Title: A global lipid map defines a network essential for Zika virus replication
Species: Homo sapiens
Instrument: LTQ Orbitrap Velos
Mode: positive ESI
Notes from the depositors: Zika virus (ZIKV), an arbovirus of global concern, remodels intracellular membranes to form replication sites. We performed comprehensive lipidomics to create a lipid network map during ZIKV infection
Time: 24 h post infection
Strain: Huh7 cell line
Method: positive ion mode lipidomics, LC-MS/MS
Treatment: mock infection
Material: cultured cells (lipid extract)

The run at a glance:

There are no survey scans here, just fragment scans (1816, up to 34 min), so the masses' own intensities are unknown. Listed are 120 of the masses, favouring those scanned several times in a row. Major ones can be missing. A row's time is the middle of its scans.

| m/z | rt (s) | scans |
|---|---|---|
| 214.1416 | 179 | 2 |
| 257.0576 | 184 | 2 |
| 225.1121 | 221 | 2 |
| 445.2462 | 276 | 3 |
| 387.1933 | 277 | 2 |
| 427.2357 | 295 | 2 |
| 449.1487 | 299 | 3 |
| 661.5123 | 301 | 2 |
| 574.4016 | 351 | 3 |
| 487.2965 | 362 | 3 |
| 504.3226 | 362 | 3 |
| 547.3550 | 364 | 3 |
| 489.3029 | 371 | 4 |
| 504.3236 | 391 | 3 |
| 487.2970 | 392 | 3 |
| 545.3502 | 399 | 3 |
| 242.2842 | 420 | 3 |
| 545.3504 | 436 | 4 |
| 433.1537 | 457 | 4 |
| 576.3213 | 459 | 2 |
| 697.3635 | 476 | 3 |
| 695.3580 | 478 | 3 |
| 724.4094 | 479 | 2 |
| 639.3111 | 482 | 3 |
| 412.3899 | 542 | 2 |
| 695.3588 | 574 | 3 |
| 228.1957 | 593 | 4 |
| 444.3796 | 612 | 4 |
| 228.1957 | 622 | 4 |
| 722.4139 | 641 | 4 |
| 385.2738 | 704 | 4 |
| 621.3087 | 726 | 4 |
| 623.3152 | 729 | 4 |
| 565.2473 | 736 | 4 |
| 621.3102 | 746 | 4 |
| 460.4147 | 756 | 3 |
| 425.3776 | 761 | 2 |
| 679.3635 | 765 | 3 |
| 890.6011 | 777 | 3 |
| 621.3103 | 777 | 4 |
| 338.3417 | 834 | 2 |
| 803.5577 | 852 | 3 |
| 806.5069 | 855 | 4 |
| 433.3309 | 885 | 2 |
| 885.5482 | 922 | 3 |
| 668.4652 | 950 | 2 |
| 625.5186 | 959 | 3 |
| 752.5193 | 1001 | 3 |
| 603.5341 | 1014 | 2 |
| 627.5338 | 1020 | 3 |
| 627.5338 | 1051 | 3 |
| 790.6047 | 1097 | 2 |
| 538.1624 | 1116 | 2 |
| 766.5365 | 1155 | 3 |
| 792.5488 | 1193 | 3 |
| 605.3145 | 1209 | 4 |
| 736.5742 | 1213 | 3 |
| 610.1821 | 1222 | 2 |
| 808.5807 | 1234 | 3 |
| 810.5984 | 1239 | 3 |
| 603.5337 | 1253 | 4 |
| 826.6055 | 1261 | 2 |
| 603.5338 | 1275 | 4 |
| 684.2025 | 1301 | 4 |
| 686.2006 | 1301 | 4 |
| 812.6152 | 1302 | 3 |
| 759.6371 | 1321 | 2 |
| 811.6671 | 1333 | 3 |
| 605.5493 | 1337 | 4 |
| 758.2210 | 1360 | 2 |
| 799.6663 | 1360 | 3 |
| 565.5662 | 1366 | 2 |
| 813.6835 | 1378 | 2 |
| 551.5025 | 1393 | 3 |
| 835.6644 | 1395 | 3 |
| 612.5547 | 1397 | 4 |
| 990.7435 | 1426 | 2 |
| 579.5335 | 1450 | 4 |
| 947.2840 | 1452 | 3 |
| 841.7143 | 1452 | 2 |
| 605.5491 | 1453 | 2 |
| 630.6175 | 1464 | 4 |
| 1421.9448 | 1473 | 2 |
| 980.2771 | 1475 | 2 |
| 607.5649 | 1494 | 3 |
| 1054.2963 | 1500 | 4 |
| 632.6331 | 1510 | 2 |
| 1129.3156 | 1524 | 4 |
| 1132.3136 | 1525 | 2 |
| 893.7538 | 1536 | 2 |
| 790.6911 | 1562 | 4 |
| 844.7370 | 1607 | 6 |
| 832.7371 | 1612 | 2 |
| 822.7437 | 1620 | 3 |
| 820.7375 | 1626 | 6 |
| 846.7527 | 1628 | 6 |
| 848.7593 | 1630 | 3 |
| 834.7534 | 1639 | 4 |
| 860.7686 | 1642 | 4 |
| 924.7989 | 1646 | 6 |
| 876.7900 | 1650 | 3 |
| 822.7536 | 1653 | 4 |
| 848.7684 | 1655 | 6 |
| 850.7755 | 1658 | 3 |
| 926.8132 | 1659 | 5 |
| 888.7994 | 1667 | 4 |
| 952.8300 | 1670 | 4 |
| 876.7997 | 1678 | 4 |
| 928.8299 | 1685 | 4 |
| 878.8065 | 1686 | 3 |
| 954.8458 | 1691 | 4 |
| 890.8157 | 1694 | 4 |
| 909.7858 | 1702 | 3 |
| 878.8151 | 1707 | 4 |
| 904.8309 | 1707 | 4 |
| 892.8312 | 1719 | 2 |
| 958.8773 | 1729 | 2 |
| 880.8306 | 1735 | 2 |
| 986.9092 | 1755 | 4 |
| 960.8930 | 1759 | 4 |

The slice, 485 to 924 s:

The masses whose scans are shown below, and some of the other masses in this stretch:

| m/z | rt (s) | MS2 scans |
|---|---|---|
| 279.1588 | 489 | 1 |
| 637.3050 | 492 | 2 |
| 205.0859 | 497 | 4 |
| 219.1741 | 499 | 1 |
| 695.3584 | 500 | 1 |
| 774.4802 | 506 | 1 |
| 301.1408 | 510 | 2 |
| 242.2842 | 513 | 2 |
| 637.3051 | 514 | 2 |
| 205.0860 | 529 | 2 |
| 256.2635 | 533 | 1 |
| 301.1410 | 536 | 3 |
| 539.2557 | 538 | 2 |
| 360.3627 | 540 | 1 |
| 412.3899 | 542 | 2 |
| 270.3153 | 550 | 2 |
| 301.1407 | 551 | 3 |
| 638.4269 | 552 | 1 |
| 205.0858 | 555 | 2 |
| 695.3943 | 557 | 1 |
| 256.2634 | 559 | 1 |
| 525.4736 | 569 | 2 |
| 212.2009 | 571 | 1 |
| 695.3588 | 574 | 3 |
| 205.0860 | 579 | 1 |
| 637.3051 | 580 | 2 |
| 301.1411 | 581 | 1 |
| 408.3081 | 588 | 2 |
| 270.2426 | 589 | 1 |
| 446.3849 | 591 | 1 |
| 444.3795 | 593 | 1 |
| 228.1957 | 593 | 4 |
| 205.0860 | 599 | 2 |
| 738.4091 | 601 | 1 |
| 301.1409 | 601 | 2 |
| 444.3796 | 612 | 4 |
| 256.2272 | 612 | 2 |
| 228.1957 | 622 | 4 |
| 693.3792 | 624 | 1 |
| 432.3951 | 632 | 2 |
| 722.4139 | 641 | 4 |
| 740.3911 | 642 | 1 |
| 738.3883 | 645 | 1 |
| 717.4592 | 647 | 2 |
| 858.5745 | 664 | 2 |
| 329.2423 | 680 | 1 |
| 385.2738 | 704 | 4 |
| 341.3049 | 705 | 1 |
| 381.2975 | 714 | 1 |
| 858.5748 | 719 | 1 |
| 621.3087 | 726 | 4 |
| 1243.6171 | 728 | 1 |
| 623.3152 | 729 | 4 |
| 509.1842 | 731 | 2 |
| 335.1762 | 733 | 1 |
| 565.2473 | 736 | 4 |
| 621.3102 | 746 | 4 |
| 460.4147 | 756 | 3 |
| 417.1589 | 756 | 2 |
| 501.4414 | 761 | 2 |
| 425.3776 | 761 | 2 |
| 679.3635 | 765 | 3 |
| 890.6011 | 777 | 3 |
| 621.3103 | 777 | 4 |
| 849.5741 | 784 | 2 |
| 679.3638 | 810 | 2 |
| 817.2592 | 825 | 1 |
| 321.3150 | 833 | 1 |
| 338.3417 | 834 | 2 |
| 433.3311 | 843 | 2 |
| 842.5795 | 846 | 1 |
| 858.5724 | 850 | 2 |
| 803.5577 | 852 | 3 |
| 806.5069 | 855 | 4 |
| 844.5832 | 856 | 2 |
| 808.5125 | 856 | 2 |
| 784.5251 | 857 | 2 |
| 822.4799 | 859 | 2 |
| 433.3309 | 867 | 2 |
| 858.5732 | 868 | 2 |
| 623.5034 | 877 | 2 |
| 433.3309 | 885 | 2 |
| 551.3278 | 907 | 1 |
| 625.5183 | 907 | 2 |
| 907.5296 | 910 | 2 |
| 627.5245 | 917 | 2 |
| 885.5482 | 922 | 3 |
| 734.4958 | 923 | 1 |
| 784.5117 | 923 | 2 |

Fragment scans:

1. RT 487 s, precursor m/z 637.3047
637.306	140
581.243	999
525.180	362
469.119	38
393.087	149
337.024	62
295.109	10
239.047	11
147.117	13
Tentative composition C33H51O8P2+. Another ion of the same compound would help confirm this.
Peaks:
- 337.024 C11H15O8P2+
- 393.087 C15H23O8P2+
- 525.180 C25H35O8P2+ (C8H16 lost)
- 581.243 C29H43O8P2+ (C4H8 lost)
- 637.306 precursor

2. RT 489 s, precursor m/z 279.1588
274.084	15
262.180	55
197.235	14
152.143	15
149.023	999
Likely formula C16H22O4 ([M+H]+, ion C16H23O4+).
Peaks:
- 149.023 C8H5O3+ (C8H18O lost)
Candidates for C16H22O4 [M+H]+, with the chance of each:
- Dibutyl phthalate, CCCCOC(=O)c1ccccc1C(=O)OCCCC, p=0.27
- Diisobutyl phthalate, CC(C)COC(=O)c1ccccc1C(=O)OCC(C)C, p=0.09
- Octyl hydrogen phthalate, CCCCCCCCOC(=O)c1ccccc1C(=O)O, p=0.06
- something else, p=0.58

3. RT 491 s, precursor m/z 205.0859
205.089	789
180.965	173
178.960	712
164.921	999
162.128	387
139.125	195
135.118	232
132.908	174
Reads as inorganic or metal-containing ion. This scan alone may not settle the call.

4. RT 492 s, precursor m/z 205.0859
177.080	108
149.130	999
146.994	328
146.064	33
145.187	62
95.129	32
Tentative composition C12H13O3+. May be an in-source fragment. Some main peaks are unassigned, so the spectrum may be mixed.

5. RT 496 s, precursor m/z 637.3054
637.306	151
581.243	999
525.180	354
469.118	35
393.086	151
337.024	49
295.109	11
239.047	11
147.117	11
Precursor loses C4H8 to 581.243. Tentative formulas, best first: C29H49O15+ 0.89. The first would be C29H48O15 as [M+H]+. Under C29H49O15+: assigned ions: 581.243 C25H41O15+, 525.180 C21H33O15+, 393.086 C11H21O15+.

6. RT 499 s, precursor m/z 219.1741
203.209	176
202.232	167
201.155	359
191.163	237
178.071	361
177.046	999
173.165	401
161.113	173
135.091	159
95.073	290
Not annotated.

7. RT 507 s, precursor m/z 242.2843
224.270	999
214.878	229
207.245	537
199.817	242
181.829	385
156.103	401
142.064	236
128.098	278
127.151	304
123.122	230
Tentative composition C16H36N+.

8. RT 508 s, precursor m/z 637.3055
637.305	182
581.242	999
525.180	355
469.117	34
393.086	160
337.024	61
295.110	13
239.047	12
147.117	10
Precursor loses C4H8 to 581.242. Tentative formulas, best first: C29H49O15+ 0.88. The first would be C29H48O15 as [M+H]+. Under C29H49O15+: assigned product ions: 581.242 C25H41O15+, 525.180 C21H33O15+, 393.086 C11H21O15+.

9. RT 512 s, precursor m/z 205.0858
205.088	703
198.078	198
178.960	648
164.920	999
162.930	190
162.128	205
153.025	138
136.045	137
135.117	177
Reads as inorganic or metal-containing ion.

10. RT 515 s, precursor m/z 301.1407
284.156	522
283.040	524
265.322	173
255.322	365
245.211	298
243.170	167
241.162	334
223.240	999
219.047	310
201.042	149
Tentative composition C16H22NaO4+. This scan alone may not settle the call. Some main peaks are unassigned, so the spectrum may be mixed.

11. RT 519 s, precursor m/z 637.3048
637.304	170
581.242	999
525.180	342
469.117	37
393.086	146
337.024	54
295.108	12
Precursor loses C4H8 to 581.242. Tentative formulas, best first: C29H49O15+ 0.78. The first would be C29H48O15 as [M+H]+. Under C29H49O15+: fragment formulas: 581.242 C25H41O15+, 525.180 C21H33O15+, 393.086 C11H21O15+.

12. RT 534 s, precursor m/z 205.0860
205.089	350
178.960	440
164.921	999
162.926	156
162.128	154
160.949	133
Reads as inorganic or metal-containing ion.

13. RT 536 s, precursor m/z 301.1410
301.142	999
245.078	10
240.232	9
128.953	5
Composition C16H22NaO4+; not identified further.

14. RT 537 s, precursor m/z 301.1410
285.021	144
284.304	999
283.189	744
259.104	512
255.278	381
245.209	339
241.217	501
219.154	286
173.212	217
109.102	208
Tentative composition C16H22NaO4+. This scan alone may not settle the call. Some main peaks are unassigned, so the spectrum may be mixed.

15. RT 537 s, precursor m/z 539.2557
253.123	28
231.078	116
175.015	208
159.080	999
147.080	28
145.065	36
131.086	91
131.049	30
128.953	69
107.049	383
Small ions: 131.086 C10H11+, 107.049 C7H7O+. Tentative formulas, best first: C31H40O6P+ 0.10.

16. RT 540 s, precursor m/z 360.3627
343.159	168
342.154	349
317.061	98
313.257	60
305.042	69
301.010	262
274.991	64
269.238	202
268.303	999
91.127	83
Tentative composition C25H46N+.

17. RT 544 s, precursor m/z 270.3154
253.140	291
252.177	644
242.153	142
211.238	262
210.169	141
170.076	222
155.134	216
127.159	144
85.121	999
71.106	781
Tentative composition C18H40N+.

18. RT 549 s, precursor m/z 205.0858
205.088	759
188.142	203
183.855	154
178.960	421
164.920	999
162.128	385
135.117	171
Reads as inorganic or metal-containing ion. This scan alone may not settle the call.

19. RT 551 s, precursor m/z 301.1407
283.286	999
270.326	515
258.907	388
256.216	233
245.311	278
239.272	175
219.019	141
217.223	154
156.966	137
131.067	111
Composition C16H22NaO4+; not identified further. This scan alone may not settle the call.

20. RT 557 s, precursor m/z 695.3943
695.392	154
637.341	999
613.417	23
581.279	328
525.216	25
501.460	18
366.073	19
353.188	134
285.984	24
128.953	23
Tentative formulas, best first: C32H59N2O14+ 0.19.

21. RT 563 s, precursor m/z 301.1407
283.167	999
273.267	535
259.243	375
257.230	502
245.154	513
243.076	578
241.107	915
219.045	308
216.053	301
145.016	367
Composition C16H22NaO4+; not identified further. Another ion of the same compound would help confirm this.

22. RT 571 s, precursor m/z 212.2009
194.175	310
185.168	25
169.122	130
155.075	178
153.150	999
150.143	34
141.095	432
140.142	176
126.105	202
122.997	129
Tentative composition C13H26NO+. Some main peaks are unassigned, so the spectrum may be mixed.

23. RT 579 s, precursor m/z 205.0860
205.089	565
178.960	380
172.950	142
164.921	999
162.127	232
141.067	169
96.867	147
Reads as inorganic or metal-containing ion. This scan alone may not settle the call.

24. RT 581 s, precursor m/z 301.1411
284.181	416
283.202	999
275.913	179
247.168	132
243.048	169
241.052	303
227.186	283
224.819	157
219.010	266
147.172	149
Tentative composition C16H22NaO4+. Another ion of the same compound would help confirm this.

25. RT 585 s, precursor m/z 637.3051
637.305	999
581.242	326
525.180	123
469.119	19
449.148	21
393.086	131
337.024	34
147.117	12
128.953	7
Precursor loses C4H8 to 581.242. Tentative formulas, best first: C29H49O15+ 0.86. The first would be C29H48O15 as [M+H]+. Under C29H49O15+: assigned ions: 581.242 C25H41O15+, 525.180 C21H33O15+, 469.119 C17H25O15+, 393.086 C11H21O15+.

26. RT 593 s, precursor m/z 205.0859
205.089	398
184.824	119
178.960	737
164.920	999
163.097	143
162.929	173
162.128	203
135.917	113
Reads as inorganic or metal-containing ion.

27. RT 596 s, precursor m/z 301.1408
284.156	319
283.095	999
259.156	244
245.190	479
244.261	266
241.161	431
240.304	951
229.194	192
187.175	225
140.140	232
Composition C16H22NaO4+; not identified further. Another ion of the same compound would help confirm this. Some main peaks are unassigned, so the spectrum may be mixed.

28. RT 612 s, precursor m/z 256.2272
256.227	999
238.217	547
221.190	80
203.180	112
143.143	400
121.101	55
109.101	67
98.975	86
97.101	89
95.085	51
Composition C15H30NO2+; not identified further.
Peaks:
- 95.085 C7H11+ (C8H19NO2 lost)
- 97.101 C7H13+ (C8H17NO2 lost)
- 109.101 C8H13+ (C7H17NO2 lost)
- 121.101 C9H13+
- 143.143 C9H19O+ (C6H11NO lost)
- 203.180 C15H23+ (2 H2O + NH3 lost)
- 221.190 C15H25O+ (H2O + NH3 lost)
- 238.217 C15H28NO+ (H2O lost)
- 256.227 precursor

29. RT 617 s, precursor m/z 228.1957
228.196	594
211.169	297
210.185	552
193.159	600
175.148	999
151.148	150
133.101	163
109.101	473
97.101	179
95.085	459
Composition C13H26NO2+; not identified further.
Peaks:
- 95.085 C7H11+ (C6H15NO2 lost)
- 97.101 C7H13+ (C6H13NO2 lost)
- 109.101 C8H13+ (C5H13NO2 lost)
- 133.101 C10H13+
- 151.148 C11H19+ (C2H7NO2 lost)
- 175.148 C13H19+ (2 H2O + NH3 lost)
- 193.159 C13H21O+ (H2O + NH3 lost)
- 210.185 C13H24NO+ (H2O lost)
- 211.169 C13H23O2+ (NH3 lost)
- 228.196 precursor

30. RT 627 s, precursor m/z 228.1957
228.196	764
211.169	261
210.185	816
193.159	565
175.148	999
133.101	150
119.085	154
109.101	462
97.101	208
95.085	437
Composition C13H26NO2+; not identified further. Class: Fatty Acyls.
Peaks:
- 95.085 C7H11+ (C6H15NO2 lost)
- 97.101 C7H13+ (C6H13NO2 lost)
- 109.101 C8H13+ (C5H13NO2 lost)
- 119.085 C9H11+
- 133.101 C10H13+
- 175.148 C13H19+ (2 H2O + NH3 lost)
- 193.159 C13H21O+ (H2O + NH3 lost)
- 210.185 C13H24NO+ (H2O lost)
- 211.169 C13H23O2+ (NH3 lost)
- 228.196 precursor

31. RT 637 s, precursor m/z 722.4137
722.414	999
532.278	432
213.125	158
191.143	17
Tentatively Antioxidant TH-1790, Cc1cc(C(C)(C)C)c(O)c(C)c1Cn1c(=O)n(Cc2c(C)cc(C(C)(C)C)c(O)c2C)c(=O)n(Cc2c(C)cc(C(C)(C)C)c(O)c2C)c1=O (C42H57N3O6, [M+Na]+).
Peaks:
- 213.125 C13H18NaO+
- 722.414 precursor
Candidates for C42H57N3O6 [M+Na]+, with the chance of each:
- Antioxidant TH-1790, Cc1cc(C(C)(C)C)c(O)c(C)c1Cn1c(=O)n(Cc2c(C)cc(C(C)(C)C)c(O)c2C)c(=O)n(Cc2c(C)cc(C(C)(C)C)c(O)c2C)c1=O, p=0.57
- CCc1cc(Cn2c(=O)n(Cc3cc(CC)c(O)c(C(C)(C)C)c3)c(=O)n(Cc3cc(CC)c(O)c(C(C)(C)C)c3)c2=O)cc(C(C)(C)C)c1O, p=0.04
- CC(C)c1cc(Cn2c(=O)n(Cc3cc(C(C)C)c(O)c(C(C)C)c3)c(=O)n(Cc3cc(C(C)C)c(O)c(C(C)C)c3)c2=O)cc(C(C)C)c1O, p=0.04
- something else, p=0.35

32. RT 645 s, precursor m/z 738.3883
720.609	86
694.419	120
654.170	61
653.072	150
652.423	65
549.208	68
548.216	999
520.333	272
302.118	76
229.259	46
Appears at about the same time as scan 31, and together they fit one molecule, C42H57N3O6, as [M+Na]+ there and [M+K]+ here. Tentatively Antioxidant TH-1790, Cc1cc(C(C)(C)C)c(O)c(C)c1Cn1c(=O)n(Cc2c(C)cc(C(C)(C)C)c(O)c2C)c(=O)n(Cc2c(C)cc(C(C)(C)C)c(O)c2C)c1=O (C42H57N3O6, [M+K]+). Another ion of the same compound would help confirm this.
Peaks:
- 302.118 C20H16NO2+
- 548.216 C28H35KN3O6+ (C14H22 lost)

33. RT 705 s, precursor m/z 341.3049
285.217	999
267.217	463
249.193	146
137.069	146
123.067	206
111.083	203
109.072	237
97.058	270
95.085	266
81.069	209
Composition C21H41O3+; not identified further. This scan alone may not settle the call. Some main peaks are unassigned, so the spectrum may be mixed.

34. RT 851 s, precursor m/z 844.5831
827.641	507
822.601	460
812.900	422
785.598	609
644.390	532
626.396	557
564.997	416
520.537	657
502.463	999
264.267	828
Tentative composition C49H83NO8P+.

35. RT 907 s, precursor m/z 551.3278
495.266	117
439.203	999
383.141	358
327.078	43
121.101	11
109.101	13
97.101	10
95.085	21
Tentatively bis(2,4-ditert-butylphenyl) phenyl phosphate, CC(C)(C)c1ccc(OP(=O)(Oc2ccccc2)Oc2ccc(C(C)(C)C)cc2C(C)(C)C)c(C(C)(C)C)c1 (C34H47O4P, [M+H]+). Class: Organic phosphoric acids and derivatives.
Peaks:
- 327.078 C18H16O4P+
- 383.141 C22H24O4P+ (C12H24 lost)
- 439.203 C26H32O4P+ (C8H16 lost)
- 495.266 C30H40O4P+ (C4H8 lost)
Candidates for C34H47O4P [M+H]+, with the chance of each:
- bis(2,4-ditert-butylphenyl) phenyl phosphate, CC(C)(C)c1ccc(OP(=O)(Oc2ccccc2)Oc2ccc(C(C)(C)C)cc2C(C)(C)C)c(C(C)(C)C)c1, p=0.54
- something else, p=0.46

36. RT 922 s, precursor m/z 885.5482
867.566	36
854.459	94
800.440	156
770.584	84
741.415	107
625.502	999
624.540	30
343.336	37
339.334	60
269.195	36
Likely formula C47H81O13P ([M+H]+, ion C47H82O13P+). This scan alone may not settle the call.
Peaks:
- 625.502 C37H69O7+

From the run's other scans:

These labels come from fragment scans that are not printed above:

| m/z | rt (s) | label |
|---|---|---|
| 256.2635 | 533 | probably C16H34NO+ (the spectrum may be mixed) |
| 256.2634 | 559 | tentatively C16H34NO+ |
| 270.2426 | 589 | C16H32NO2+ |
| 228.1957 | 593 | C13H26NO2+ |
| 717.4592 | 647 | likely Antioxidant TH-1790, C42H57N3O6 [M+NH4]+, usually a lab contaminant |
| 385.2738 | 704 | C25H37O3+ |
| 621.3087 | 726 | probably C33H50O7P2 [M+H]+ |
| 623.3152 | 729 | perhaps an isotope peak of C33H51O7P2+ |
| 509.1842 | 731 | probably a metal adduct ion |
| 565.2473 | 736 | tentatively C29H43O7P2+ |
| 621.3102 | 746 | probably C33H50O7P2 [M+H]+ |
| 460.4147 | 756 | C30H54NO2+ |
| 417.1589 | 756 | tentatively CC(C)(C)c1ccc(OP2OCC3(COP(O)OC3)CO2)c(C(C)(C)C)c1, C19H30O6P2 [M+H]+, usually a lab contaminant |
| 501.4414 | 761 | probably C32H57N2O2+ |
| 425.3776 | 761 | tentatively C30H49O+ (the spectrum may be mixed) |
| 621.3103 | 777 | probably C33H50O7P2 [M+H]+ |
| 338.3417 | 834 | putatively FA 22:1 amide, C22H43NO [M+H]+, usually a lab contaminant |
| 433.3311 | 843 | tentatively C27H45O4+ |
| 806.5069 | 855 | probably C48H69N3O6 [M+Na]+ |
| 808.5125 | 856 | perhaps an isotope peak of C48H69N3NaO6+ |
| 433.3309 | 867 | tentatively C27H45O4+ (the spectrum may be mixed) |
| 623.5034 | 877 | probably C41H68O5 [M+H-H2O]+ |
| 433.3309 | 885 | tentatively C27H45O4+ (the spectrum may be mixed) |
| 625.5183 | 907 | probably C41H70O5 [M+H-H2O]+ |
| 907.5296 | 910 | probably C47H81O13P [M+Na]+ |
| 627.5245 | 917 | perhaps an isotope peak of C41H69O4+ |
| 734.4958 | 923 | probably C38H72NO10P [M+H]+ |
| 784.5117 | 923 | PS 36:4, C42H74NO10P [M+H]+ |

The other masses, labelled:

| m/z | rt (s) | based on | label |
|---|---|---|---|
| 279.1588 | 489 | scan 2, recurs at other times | probably C16H22O4 [M+H]+ (perhaps background, or a peak's tail) |
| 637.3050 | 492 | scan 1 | tentatively C33H51O8P2+ |
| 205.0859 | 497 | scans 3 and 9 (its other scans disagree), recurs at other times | probably an inorganic or metal-containing ion (perhaps background, or a peak's tail) |
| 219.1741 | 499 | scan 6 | unknown |
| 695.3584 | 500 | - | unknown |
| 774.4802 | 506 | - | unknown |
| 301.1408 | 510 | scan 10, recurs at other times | tentatively C16H22NaO4+ (the spectrum may be mixed) (perhaps background, or a peak's tail) |
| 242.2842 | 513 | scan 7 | tentatively C16H36N+ |
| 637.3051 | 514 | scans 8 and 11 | unknown |
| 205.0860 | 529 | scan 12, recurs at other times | probably an inorganic or metal-containing ion (perhaps background, or a peak's tail) |
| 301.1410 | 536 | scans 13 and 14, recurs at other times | probably C16H22NaO4+ (perhaps background, or a peak's tail) |
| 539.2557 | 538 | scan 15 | unknown |
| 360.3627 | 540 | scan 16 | tentatively C25H46N+ |
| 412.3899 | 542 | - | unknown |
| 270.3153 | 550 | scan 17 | tentatively C18H40N+ |
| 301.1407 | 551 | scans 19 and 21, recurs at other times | probably C16H22NaO4+ (perhaps background, or a peak's tail) |
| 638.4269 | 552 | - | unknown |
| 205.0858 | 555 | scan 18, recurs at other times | probably an inorganic or metal-containing ion (perhaps background, or a peak's tail) |
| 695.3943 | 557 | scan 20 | unknown |
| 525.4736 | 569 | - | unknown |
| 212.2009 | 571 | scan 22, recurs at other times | tentatively C13H26NO+ (the spectrum may be mixed) (perhaps background, or a peak's tail) |
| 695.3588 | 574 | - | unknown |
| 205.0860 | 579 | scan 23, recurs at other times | probably an inorganic or metal-containing ion (perhaps background, or a peak's tail) |
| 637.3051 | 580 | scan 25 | unknown |
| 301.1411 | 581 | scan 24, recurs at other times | tentatively C16H22NaO4+ (perhaps background, or a peak's tail) |
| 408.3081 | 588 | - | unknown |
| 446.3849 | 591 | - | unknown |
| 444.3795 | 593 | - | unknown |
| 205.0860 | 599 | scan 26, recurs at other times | probably an inorganic or metal-containing ion (perhaps background, or a peak's tail) |
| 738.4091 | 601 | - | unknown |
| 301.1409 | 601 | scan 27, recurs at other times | probably C16H22NaO4+ (the spectrum may be mixed) (perhaps background, or a peak's tail) |
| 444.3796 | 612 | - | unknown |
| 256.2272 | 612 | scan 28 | C15H30NO2+ |
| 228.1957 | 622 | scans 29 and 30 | C13H26NO2+ |
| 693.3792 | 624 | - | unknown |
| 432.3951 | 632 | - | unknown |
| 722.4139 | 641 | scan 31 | tentatively Antioxidant TH-1790, C42H57N3O6 [M+Na]+, usually a lab contaminant |
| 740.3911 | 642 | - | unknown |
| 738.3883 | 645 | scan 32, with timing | probably [M+K]+ of the molecule that gives 717.4592 (likely Antioxidant TH-1790), usually a lab contaminant |
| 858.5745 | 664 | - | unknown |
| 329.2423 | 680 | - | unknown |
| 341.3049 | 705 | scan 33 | probably C21H41O3+ (the spectrum may be mixed) |
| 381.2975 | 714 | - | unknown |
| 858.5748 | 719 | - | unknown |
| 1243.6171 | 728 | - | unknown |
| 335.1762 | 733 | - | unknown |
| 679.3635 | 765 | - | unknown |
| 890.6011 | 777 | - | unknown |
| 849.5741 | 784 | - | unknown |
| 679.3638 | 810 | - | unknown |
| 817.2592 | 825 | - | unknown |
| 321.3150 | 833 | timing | probably [M+H-NH3]+ of the molecule that gives 338.3417 (putatively FA 22:1 amide), usually a lab contaminant |
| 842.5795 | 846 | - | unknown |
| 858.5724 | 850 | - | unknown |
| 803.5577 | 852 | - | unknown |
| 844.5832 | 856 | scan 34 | tentatively C49H83NO8P+ |
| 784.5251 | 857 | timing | probably [M+H]+ of the molecule that gives 806.5069 (C48H69N3O6) |
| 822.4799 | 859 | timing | probably [M+K]+ of the molecule that gives 806.5069 (C48H69N3O6) |
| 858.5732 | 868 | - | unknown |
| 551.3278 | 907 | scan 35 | tentatively bis(2,4-ditert-butylphenyl) phenyl phosphate, C34H47O4P [M+H]+, usually a lab contaminant |
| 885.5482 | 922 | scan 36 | probably C47H81O13P [M+H]+ |

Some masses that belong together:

- At 647 s, 2 masses probably come from one molecule, likely Antioxidant TH-1790 (C42H57N3O6), usually a lab contaminant: 717.4592 [M+NH4]+ and 738.3883 [M+K]+.
- At 834 s, 2 masses probably come from one molecule, putatively FA 22:1 amide (C22H43NO), usually a lab contaminant: 338.3417 [M+H]+ and 321.3150 [M+H-NH3]+.
- At 855 s, 3 masses probably come from one molecule, C48H69N3O6: 806.5069 [M+Na]+, 784.5251 [M+H]+ and 822.4799 [M+K]+.